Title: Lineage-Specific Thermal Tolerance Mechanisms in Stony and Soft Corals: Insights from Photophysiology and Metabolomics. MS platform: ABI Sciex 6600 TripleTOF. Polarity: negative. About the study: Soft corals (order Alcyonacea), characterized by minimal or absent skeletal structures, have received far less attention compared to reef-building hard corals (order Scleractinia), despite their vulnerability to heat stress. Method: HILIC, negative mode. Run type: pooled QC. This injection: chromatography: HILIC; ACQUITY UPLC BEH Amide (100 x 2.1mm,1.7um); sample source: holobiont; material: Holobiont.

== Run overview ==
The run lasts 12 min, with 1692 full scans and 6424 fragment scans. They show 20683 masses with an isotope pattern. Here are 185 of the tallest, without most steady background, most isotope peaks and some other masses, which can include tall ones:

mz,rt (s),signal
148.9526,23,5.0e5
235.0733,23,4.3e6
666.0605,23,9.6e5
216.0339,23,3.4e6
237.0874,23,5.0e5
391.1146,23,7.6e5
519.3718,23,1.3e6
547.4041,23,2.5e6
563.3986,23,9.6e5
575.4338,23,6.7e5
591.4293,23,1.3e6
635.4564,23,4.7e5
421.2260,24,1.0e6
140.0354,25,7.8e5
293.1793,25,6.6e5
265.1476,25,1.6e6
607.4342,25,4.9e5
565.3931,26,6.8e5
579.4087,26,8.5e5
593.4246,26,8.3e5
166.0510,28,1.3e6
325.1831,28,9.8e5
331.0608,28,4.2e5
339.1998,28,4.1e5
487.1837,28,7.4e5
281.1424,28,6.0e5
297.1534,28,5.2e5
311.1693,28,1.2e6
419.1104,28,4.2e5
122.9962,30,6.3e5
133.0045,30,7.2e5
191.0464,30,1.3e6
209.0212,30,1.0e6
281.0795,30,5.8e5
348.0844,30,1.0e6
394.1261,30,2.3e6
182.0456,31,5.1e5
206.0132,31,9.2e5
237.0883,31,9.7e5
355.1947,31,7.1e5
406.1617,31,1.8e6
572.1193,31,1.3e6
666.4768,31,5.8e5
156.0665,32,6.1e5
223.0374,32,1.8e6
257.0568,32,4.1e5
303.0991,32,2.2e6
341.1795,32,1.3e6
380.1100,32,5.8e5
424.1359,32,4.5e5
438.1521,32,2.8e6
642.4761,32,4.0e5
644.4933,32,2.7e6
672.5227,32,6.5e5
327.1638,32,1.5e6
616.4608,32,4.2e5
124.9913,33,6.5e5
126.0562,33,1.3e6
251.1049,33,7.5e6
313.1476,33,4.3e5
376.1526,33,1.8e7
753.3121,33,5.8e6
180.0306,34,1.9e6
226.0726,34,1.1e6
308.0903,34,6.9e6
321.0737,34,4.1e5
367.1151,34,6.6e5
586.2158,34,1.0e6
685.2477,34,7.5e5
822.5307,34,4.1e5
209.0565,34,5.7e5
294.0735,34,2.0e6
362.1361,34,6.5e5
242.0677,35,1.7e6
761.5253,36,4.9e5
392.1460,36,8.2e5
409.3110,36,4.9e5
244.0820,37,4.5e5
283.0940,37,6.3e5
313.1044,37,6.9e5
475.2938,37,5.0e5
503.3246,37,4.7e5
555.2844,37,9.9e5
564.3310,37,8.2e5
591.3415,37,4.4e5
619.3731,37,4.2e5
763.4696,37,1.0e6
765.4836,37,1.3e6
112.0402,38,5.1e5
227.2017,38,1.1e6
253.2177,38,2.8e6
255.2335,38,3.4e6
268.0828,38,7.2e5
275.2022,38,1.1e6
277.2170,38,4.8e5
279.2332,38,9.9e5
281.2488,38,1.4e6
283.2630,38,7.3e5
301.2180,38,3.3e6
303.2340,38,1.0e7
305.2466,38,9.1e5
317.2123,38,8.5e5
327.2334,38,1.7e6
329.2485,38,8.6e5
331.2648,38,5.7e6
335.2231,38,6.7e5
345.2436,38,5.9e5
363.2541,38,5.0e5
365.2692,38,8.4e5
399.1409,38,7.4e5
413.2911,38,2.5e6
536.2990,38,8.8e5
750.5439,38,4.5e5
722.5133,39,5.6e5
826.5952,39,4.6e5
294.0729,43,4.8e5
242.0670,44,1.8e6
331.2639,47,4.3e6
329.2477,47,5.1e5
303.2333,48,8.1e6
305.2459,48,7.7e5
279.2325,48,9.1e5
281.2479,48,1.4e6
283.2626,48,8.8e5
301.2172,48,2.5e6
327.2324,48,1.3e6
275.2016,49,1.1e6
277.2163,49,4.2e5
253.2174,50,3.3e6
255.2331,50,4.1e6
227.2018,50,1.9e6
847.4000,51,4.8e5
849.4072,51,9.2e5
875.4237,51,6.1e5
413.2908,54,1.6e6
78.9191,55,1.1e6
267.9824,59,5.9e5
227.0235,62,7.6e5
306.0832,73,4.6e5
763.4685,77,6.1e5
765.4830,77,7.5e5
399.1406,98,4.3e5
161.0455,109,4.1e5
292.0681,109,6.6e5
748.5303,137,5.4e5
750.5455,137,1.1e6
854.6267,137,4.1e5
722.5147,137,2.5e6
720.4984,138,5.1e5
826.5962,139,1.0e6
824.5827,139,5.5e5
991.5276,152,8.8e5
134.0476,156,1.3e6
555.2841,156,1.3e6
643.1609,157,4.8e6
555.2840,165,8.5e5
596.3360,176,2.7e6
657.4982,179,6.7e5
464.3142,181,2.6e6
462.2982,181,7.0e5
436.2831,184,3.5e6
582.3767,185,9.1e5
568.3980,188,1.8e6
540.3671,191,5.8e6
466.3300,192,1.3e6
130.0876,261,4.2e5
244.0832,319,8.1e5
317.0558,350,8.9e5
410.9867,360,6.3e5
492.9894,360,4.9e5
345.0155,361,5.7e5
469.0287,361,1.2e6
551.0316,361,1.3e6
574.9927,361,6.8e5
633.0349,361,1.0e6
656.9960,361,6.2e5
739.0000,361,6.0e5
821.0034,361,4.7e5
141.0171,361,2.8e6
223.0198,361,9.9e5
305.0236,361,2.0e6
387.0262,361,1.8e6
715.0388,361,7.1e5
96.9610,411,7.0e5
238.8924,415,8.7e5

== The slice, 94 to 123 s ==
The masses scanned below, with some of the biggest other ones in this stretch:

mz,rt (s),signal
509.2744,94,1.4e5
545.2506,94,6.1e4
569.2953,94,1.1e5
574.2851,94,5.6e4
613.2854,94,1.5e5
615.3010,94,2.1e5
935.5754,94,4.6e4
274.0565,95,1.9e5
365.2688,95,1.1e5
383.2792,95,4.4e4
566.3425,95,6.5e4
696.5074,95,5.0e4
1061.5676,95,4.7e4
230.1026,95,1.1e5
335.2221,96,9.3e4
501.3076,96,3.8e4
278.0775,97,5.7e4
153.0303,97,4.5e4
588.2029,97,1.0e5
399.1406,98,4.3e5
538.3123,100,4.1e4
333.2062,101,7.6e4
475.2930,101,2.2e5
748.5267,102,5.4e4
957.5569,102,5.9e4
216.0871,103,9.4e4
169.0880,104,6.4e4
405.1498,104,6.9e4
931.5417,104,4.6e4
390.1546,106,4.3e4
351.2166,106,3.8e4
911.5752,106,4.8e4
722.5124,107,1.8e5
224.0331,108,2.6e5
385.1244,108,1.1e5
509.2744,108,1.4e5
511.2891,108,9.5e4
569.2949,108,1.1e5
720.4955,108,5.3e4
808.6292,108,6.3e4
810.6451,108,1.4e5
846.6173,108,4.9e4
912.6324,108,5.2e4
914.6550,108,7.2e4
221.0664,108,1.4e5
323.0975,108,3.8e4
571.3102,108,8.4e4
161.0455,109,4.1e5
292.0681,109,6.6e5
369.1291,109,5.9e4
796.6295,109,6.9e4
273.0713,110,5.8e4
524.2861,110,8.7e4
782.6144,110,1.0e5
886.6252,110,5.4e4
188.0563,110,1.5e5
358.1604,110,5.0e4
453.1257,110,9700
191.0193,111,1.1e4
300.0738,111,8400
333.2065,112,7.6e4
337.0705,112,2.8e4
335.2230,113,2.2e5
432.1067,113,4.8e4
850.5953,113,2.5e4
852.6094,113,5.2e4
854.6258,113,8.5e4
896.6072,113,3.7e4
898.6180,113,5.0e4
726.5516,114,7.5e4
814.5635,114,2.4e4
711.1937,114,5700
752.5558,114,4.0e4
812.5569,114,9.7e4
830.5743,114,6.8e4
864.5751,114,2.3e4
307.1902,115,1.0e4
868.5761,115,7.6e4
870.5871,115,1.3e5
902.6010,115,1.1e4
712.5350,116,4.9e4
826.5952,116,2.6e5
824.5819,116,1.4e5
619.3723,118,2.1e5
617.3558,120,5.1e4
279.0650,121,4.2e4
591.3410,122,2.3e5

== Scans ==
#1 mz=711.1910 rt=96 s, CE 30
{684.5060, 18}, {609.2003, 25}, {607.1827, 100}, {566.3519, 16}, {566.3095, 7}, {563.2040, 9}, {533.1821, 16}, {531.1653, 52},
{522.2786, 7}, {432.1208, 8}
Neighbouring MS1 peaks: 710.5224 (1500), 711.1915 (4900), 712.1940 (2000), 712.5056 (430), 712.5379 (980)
Ranked ion formulas (unconfirmed): C30H35N2O18- 0.10.

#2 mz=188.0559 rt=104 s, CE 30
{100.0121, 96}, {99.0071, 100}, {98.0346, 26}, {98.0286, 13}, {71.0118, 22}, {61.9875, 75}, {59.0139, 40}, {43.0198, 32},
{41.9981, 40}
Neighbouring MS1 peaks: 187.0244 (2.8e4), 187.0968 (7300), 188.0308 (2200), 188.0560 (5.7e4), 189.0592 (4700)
Composition C7H10NO5-; not identified further.
Peak formulas, by exact mass: 99.0071 C4H3O3- (loss of C3H7NO2); 59.0139 C2H3O2-; 43.0198 C2H3O-; 41.9981 CNO-

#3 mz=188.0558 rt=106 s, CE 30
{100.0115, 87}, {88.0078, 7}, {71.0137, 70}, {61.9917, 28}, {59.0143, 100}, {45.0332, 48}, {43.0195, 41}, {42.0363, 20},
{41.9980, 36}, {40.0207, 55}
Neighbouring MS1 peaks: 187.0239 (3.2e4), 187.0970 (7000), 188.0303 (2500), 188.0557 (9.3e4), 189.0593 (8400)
Likely formula C7H11NO5 ([M-H]-, ion C7H10NO5-).
Peak formulas, by exact mass: 71.0137 C3H3O2-; 59.0143 C2H3O2-; 45.0332 C2H5O-; 43.0195 C2H3O-; 42.0363 C2H4N-; 41.9980 CNO-; 40.0207 C2H2N-

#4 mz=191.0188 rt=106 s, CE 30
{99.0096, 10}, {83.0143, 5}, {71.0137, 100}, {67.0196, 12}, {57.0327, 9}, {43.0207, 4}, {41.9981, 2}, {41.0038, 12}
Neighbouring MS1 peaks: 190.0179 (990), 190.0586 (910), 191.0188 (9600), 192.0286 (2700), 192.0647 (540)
Likely formula C6H8O7 ([M-H]-, ion C6H7O7-).
Peak formulas, by exact mass: 99.0096 C4H3O3- (loss of C2H4O4); 83.0143 C4H3O2-; 71.0137 C3H3O2-; 67.0196 C4H3O-; 41.0038 C2HO-
Candidates for C6H8O7 [M-H]-, with the chance of each: 0.24 Glucaro-1,4-lactone, O=C1OC(C(O)C(=O)O)C(O)C1O; 0.11 Isocitric acid, O=C(O)CC(C(=O)O)C(O)C(=O)O; 0.10 galactaro-1,5-lactone, O=C1OC(C(=O)O)C(O)C(O)C1O; 0.03 2,3,4,5-tetrahydroxy-6-oxohex-2-enoic acid, O=CC(O)C(O)C(O)=C(O)C(=O)O; 0.52 not listed

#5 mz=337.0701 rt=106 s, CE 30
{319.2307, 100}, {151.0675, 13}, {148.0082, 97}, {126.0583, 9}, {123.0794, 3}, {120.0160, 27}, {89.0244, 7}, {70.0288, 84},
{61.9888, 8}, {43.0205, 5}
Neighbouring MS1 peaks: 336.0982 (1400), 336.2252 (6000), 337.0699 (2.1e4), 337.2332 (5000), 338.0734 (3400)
Fragments with one fitting formula: 89.0244 C3H5O3-, 70.0288 C3H4NO-.

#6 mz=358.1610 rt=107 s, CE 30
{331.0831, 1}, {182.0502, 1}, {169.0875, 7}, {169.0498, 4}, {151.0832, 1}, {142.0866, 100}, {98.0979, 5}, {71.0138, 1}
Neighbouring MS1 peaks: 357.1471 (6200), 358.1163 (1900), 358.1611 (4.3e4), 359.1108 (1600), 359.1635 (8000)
Fragments with one fitting formula: 98.0979 C6H12N-. Ranked ion formulas (unconfirmed): C15H24N3O7- 0.36.

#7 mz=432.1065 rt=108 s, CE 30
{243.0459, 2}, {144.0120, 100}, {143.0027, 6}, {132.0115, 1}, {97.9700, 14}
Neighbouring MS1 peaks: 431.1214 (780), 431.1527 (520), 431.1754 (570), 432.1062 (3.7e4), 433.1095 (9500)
Ranked ion formulas (unconfirmed): C16H22N3O9S- 0.31.

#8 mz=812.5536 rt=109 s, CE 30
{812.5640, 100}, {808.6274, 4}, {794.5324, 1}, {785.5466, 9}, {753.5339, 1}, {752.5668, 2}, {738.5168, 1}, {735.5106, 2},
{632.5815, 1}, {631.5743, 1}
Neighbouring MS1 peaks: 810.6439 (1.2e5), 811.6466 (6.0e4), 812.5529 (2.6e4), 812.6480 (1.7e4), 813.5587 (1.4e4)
Ion formula probably C44H79NO10P-. A better scan would help confirm this.

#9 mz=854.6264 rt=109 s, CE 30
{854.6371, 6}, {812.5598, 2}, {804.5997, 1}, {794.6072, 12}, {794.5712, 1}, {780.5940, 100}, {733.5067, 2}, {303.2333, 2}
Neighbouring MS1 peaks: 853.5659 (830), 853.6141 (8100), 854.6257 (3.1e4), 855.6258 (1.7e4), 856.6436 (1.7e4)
Composition C48H89NO9P-; not identified further.

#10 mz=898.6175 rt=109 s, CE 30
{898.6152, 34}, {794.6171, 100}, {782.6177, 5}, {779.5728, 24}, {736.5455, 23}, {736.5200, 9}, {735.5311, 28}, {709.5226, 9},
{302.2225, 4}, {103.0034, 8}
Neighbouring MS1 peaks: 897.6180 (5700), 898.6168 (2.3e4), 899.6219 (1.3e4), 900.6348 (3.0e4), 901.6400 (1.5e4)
Ion formula probably C49H89NO11P-. This ion alone may not settle the call.

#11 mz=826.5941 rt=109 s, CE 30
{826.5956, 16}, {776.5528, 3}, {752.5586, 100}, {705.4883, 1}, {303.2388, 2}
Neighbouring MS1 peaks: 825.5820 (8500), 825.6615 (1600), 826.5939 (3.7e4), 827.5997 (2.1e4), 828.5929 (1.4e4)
Composition C46H85NO9P-; not identified further.
Peak formulas, by exact mass: 826.5956 precursor; 752.5586 C43H79NO7P- (loss of C3H6O2)

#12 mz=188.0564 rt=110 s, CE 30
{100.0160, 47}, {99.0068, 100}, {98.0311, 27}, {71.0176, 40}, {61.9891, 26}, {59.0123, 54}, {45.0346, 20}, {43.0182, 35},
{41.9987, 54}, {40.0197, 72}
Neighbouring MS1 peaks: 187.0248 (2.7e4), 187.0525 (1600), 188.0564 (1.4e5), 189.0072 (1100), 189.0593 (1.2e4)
Composition C7H10NO5-; not identified further.
Peak formulas, by exact mass: 59.0123 C2H3O2-; 45.0346 C2H5O-; 43.0182 C2H3O-; 41.9987 CNO-; 40.0197 C2H2N-

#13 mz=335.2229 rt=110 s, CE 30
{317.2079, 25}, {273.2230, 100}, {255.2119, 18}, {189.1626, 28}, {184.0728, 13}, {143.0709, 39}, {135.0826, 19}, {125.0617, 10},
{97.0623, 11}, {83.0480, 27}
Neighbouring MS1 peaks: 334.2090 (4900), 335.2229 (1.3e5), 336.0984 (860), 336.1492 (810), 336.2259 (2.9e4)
Composition C20H31O4-; not identified further.
Peak formulas, by exact mass: 273.2230 C19H29O- (loss of CH2O3); 255.2119 C19H27- (loss of CH4O4); 189.1626 C14H21-; 143.0709 C7H11O3-; 135.0826 C9H11O-; 125.0617 C7H9O2-

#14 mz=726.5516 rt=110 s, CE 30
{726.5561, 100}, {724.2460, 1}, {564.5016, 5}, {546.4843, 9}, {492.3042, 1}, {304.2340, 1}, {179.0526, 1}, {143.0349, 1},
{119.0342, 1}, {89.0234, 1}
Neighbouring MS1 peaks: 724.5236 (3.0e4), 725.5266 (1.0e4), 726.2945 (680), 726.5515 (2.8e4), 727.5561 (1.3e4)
Composition C41H76NO9-; not identified further.
Peak formulas, by exact mass: 726.5561 precursor; 564.5016 C35H66NO4-; 546.4843 C35H64NO3-; 143.0349 C6H7O4-; 119.0342 C4H7O4-; 89.0234 C3H5O3-

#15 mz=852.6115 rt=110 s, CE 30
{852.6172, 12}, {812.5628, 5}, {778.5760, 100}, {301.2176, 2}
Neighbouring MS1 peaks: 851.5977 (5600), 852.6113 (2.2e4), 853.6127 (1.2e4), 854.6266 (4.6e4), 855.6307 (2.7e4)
Ion formula probably C48H87NO9P-.

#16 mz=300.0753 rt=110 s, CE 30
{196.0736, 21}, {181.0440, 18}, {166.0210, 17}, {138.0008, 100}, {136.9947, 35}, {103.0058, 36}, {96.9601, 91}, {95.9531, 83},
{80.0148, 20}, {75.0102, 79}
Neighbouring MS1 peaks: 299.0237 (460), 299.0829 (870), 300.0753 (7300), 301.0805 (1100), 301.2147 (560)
Fragments with one fitting formula: 80.0148 C4H2NO-. Ranked ion formulas (unconfirmed): C9H18NO8S- 0.16.

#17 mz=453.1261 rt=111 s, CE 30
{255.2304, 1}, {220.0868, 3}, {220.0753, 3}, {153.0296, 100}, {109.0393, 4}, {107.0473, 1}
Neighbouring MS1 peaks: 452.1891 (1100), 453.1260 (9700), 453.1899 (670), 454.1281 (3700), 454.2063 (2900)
Ranked ion formulas (unconfirmed): C18H21N4O10- 0.41.

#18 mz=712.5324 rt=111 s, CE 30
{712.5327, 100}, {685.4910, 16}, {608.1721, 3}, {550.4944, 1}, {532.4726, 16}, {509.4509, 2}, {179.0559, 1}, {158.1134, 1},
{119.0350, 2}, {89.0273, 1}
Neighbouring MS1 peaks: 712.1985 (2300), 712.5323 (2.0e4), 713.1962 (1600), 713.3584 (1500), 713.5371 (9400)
Composition C40H74NO9-; not identified further. A better scan would help confirm this.

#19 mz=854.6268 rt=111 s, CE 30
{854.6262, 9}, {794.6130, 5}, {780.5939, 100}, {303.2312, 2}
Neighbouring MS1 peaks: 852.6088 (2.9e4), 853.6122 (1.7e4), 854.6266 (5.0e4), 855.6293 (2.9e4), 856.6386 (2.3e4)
Composition C48H89NO9P-; not identified further.

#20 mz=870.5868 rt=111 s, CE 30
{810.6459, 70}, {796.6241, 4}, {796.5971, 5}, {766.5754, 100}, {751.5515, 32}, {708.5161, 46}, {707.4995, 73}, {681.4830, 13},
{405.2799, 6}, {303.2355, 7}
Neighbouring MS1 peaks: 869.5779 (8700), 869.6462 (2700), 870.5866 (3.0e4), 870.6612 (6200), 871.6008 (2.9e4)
Composition C47H85NO11P-; not identified further. This ion alone may not settle the call.
Peak formulas, by exact mass: 751.5515 C40H80O10P-; 707.4995 C41H72O7P-; 681.4830 C39H70O7P-

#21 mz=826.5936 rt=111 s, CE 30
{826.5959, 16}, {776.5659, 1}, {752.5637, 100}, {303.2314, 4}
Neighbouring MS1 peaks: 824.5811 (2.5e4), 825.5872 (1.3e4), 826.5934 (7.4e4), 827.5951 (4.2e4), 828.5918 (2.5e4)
Composition C46H85NO9P-; not identified further.

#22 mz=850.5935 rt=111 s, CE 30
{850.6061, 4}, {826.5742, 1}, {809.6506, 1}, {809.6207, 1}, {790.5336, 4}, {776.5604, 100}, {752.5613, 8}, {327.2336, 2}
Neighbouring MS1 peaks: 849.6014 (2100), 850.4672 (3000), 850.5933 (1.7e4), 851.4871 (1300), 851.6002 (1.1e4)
Probably PC O-38:6, C46H82NO7P, as [M+CH3COO]-. A better scan would help confirm this.
Peak formulas, by exact mass: 790.5336 C45H77NO8P- (loss of C3H8O)

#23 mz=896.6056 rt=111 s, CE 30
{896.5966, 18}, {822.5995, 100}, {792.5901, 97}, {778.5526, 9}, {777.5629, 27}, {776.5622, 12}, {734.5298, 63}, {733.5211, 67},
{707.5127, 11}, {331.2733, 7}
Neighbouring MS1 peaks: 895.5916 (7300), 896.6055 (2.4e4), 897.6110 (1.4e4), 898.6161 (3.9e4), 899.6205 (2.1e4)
Composition C49H87NO11P-; not identified further. This ion alone may not settle the call.
Peak formulas, by exact mass: 896.5966 precursor; 822.5995 C47H85NO8P- (loss of C2H2O3); 777.5629 C42H82O10P-

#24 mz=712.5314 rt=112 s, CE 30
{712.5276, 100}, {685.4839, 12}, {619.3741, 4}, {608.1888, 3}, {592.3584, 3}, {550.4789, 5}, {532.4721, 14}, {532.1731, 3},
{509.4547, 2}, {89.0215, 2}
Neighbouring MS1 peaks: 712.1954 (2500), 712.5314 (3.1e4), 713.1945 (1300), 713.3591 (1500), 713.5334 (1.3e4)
Likely formula C40H75NO9 ([M-H]-, ion C40H74NO9-). A better scan would help confirm this.
Peak formulas, by exact mass: 712.5276 precursor; 550.4789 C34H64NO4-; 532.4721 C34H62NO3-; 509.4547 C32H61O4-

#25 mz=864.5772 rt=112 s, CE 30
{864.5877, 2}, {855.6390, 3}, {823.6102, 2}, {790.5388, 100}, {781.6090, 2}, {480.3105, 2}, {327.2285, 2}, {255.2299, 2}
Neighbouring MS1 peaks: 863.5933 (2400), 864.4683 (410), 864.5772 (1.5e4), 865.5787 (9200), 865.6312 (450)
Probably PC 38:6, C46H80NO8P, as [M+CH3COO]-.

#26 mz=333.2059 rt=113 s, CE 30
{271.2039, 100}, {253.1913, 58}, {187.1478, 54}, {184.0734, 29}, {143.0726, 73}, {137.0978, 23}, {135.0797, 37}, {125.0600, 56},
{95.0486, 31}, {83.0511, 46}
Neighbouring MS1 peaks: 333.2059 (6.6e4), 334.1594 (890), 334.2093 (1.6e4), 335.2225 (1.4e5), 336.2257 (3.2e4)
Likely formula C20H30O4 ([M-H]-, ion C20H29O4-).
Peak formulas, by exact mass: 271.2039 C19H27O- (loss of CH2O3); 187.1478 C14H19-; 137.0978 C9H13O-; 135.0797 C9H11O-; 125.0600 C7H9O2-; 95.0486 C6H7O-; 83.0511 C5H7O-

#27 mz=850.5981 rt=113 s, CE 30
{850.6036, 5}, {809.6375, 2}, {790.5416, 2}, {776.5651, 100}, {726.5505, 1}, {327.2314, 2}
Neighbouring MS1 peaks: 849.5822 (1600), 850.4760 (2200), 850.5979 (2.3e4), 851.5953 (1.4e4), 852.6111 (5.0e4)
Composition C48H85NO9P-; not identified further.

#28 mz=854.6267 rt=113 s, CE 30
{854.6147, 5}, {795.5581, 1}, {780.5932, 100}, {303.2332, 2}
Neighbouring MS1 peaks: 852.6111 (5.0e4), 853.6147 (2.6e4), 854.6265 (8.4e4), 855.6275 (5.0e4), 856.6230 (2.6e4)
Likely formula C46H86NO7P ([M+CH3COO]-, ion C48H89NO9P-).

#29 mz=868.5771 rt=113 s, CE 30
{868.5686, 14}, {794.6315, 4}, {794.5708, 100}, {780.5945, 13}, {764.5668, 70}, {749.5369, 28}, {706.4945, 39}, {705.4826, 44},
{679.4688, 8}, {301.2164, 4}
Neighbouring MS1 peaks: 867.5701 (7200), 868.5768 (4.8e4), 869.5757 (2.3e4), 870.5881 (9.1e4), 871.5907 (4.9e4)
A weak lead: HexCer 37:2;O3, C43H81NO9, [M+CF3COO]-. This ion alone may not settle the call.
Peak formulas, by exact mass: 868.5686 precursor; 794.5708 C43H79F3NO8- (loss of C2H2O3); 780.5945 C43H81F3NO7- (loss of C2O4); 679.4688 C37H66F3O7-

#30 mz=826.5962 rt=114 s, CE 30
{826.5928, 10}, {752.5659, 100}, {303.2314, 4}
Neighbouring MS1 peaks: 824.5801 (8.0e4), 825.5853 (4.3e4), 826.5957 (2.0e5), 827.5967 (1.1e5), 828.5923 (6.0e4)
Composition C46H85NO9P-; not identified further.

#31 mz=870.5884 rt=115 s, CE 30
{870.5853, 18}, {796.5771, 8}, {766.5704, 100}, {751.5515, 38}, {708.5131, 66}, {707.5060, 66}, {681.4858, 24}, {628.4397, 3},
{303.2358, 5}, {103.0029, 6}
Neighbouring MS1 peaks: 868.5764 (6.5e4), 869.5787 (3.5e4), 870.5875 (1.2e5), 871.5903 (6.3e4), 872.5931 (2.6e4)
Composition C47H85NO11P-; not identified further. This ion alone may not settle the call.
Peak formulas, by exact mass: 870.5853 precursor; 796.5771 C45H83NO8P- (loss of C2H2O3); 766.5704 C44H81NO7P-; 751.5515 C40H80O10P-; 681.4858 C39H70O7P-; 103.0029 C3H3O4-

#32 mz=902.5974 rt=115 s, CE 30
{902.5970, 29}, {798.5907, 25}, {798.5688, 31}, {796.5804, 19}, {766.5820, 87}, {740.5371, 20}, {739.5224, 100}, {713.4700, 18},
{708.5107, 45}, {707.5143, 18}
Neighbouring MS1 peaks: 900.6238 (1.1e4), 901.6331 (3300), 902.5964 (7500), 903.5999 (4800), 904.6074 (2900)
Precursor loses C6H10O5 to 740.5371.

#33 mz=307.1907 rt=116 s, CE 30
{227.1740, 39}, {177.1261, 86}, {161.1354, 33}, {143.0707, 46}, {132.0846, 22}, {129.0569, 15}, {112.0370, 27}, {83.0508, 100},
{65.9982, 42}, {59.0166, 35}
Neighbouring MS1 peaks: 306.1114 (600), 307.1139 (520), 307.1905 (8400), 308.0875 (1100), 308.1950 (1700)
Ion formula probably C18H27O4-. Much of the strong signal is not assigned to this ion.

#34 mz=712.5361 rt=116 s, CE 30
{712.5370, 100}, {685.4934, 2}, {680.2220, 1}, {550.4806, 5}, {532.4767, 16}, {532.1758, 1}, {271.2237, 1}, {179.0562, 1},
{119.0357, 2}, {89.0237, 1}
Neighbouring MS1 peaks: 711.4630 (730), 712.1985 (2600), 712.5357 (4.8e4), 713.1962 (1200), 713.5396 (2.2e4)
Composition C40H74NO9-; not identified further.
Peak formulas, by exact mass: 712.5370 precursor; 550.4806 C34H64NO4-; 532.4767 C34H62NO3-; 179.0562 C6H11O6-; 119.0357 C4H7O4-; 89.0237 C3H5O3-

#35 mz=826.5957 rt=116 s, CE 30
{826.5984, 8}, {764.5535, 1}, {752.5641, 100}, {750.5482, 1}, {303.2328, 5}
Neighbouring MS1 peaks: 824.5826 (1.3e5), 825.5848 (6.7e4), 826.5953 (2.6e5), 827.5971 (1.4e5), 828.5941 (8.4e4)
Composition C46H85NO9P-; not identified further.

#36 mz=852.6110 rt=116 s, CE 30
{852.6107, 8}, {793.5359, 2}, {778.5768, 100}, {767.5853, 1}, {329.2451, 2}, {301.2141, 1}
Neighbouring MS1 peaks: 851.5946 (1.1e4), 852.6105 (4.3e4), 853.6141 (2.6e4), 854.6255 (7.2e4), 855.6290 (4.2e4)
Probably PC O-38:5, C46H84NO7P, as [M+CH3COO]-.

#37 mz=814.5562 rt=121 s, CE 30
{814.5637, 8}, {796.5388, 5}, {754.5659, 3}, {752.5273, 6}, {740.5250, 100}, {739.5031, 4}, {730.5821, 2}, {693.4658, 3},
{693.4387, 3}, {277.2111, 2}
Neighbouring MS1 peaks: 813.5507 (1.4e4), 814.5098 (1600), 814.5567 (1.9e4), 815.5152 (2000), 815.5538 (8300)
Likely formula C42H78NO8P ([M+CH3COO]-, ion C44H81NO10P-). Likely class: Glycerophospholipids.

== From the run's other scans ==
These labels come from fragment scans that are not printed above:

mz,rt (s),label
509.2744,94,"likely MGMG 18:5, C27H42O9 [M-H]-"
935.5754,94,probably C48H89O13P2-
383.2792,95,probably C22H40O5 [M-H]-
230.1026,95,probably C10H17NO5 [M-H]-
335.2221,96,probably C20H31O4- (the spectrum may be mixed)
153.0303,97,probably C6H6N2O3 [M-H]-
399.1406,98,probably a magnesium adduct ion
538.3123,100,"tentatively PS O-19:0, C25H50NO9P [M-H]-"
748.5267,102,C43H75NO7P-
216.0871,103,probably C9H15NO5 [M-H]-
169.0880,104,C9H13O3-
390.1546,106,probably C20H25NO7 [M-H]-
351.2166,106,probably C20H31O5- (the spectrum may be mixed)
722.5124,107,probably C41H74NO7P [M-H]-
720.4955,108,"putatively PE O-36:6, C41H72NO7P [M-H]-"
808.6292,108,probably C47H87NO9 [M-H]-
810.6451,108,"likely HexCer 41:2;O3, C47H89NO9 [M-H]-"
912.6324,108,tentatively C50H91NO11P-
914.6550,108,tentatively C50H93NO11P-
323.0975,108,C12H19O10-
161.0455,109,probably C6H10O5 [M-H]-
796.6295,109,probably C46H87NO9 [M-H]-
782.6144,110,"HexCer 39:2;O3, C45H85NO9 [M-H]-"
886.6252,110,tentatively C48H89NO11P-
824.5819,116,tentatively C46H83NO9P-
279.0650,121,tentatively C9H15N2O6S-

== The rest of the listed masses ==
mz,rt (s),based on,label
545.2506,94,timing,probably [M+Cl]- of the molecule that gives 509.2744 (likely MGMG 18:5)
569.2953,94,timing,probably [M+CH3COO]- of the molecule that gives 509.2744 (likely MGMG 18:5)
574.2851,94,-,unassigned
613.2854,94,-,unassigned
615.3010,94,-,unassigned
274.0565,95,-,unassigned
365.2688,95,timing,probably [M-H-H2O]- of the molecule that gives 383.2792 (C22H40O5)
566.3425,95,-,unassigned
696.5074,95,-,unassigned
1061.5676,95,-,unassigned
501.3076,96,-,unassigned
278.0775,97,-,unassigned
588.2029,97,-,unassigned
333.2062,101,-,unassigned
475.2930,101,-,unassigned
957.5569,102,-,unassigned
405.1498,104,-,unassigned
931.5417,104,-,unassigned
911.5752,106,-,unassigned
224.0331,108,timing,probably [M+Cl]- of the molecule that gives 188.0563 (C7H11NO5)
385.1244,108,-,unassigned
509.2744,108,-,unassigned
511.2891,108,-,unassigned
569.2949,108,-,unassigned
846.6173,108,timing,probably [M+Cl]- of the molecule that gives 810.6451 (likely HexCer 41:2;O3)
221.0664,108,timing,probably [M+CH3COO]- of the molecule that gives 161.0455 (C6H10O5)
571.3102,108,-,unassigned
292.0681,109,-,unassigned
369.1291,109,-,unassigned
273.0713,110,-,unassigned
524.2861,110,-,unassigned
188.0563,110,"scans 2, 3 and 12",probably C7H11NO5 [M-H]-
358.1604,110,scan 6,unassigned
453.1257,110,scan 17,unassigned
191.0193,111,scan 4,probably C6H8O7 [M-H]-
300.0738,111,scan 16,unassigned
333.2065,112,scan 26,probably C20H30O4 [M-H]-
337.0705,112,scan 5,unassigned
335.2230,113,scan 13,C20H31O4-
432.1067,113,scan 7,unassigned
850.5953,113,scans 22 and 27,"likely PC O-38:6, C46H82NO7P [M+CH3COO]-"
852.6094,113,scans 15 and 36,"likely PC O-38:5, C46H84NO7P [M+CH3COO]-"
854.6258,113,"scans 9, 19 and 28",probably C46H86NO7P [M+CH3COO]-
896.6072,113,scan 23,probably C49H87NO11P-
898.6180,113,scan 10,tentatively C49H89NO11P-
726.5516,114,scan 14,C41H76NO9-
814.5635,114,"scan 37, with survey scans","probably an isotope peak of 812.5569, and not the ion that its scan alone suggests"
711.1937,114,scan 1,unassigned
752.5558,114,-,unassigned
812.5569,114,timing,probably [M+Na-2H]- of the molecule that gives 850.5953 (likely PC O-38:6)
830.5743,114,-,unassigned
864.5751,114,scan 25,"likely PC 38:6, C46H80NO8P [M+CH3COO]-"
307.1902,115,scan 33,tentatively C18H27O4- (the spectrum may be mixed)
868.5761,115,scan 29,"tentatively HexCer 37:2;O3, C43H81NO9 [M+CF3COO]-"
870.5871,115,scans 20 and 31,probably C47H85NO11P-
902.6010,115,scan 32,unassigned
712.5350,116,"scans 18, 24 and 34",probably C40H75NO9 [M-H]-
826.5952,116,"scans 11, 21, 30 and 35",C46H85NO9P-
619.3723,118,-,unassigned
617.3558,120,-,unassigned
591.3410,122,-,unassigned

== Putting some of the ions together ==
- At 94 s, 3 masses probably come from one molecule, likely MGMG 18:5 (C27H42O9): 509.2744 [M-H]-, 569.2953 [M+CH3COO]- and 545.2506 [M+Cl]-.
- At 95 s, 2 masses probably come from one molecule, C22H40O5: 383.2792 [M-H]- and 365.2688 [M-H-H2O]-.
- At 108 s, 2 masses probably come from one molecule, likely HexCer 41:2;O3 (C47H89NO9): 810.6451 [M-H]- and 846.6173 [M+Cl]-.
- At 109 s, 2 masses probably come from one molecule, C6H10O5: 161.0455 [M-H]- and 221.0664 [M+CH3COO]-.
- At 110 s, 2 masses probably come from one molecule, C7H11NO5: 188.0563 [M-H]- and 224.0331 [M+Cl]-.
- At 113 s, 2 masses probably come from one molecule, likely PC O-38:6 (C46H82NO7P): 850.5953 [M+CH3COO]- and 812.5569 [M+Na-2H]-.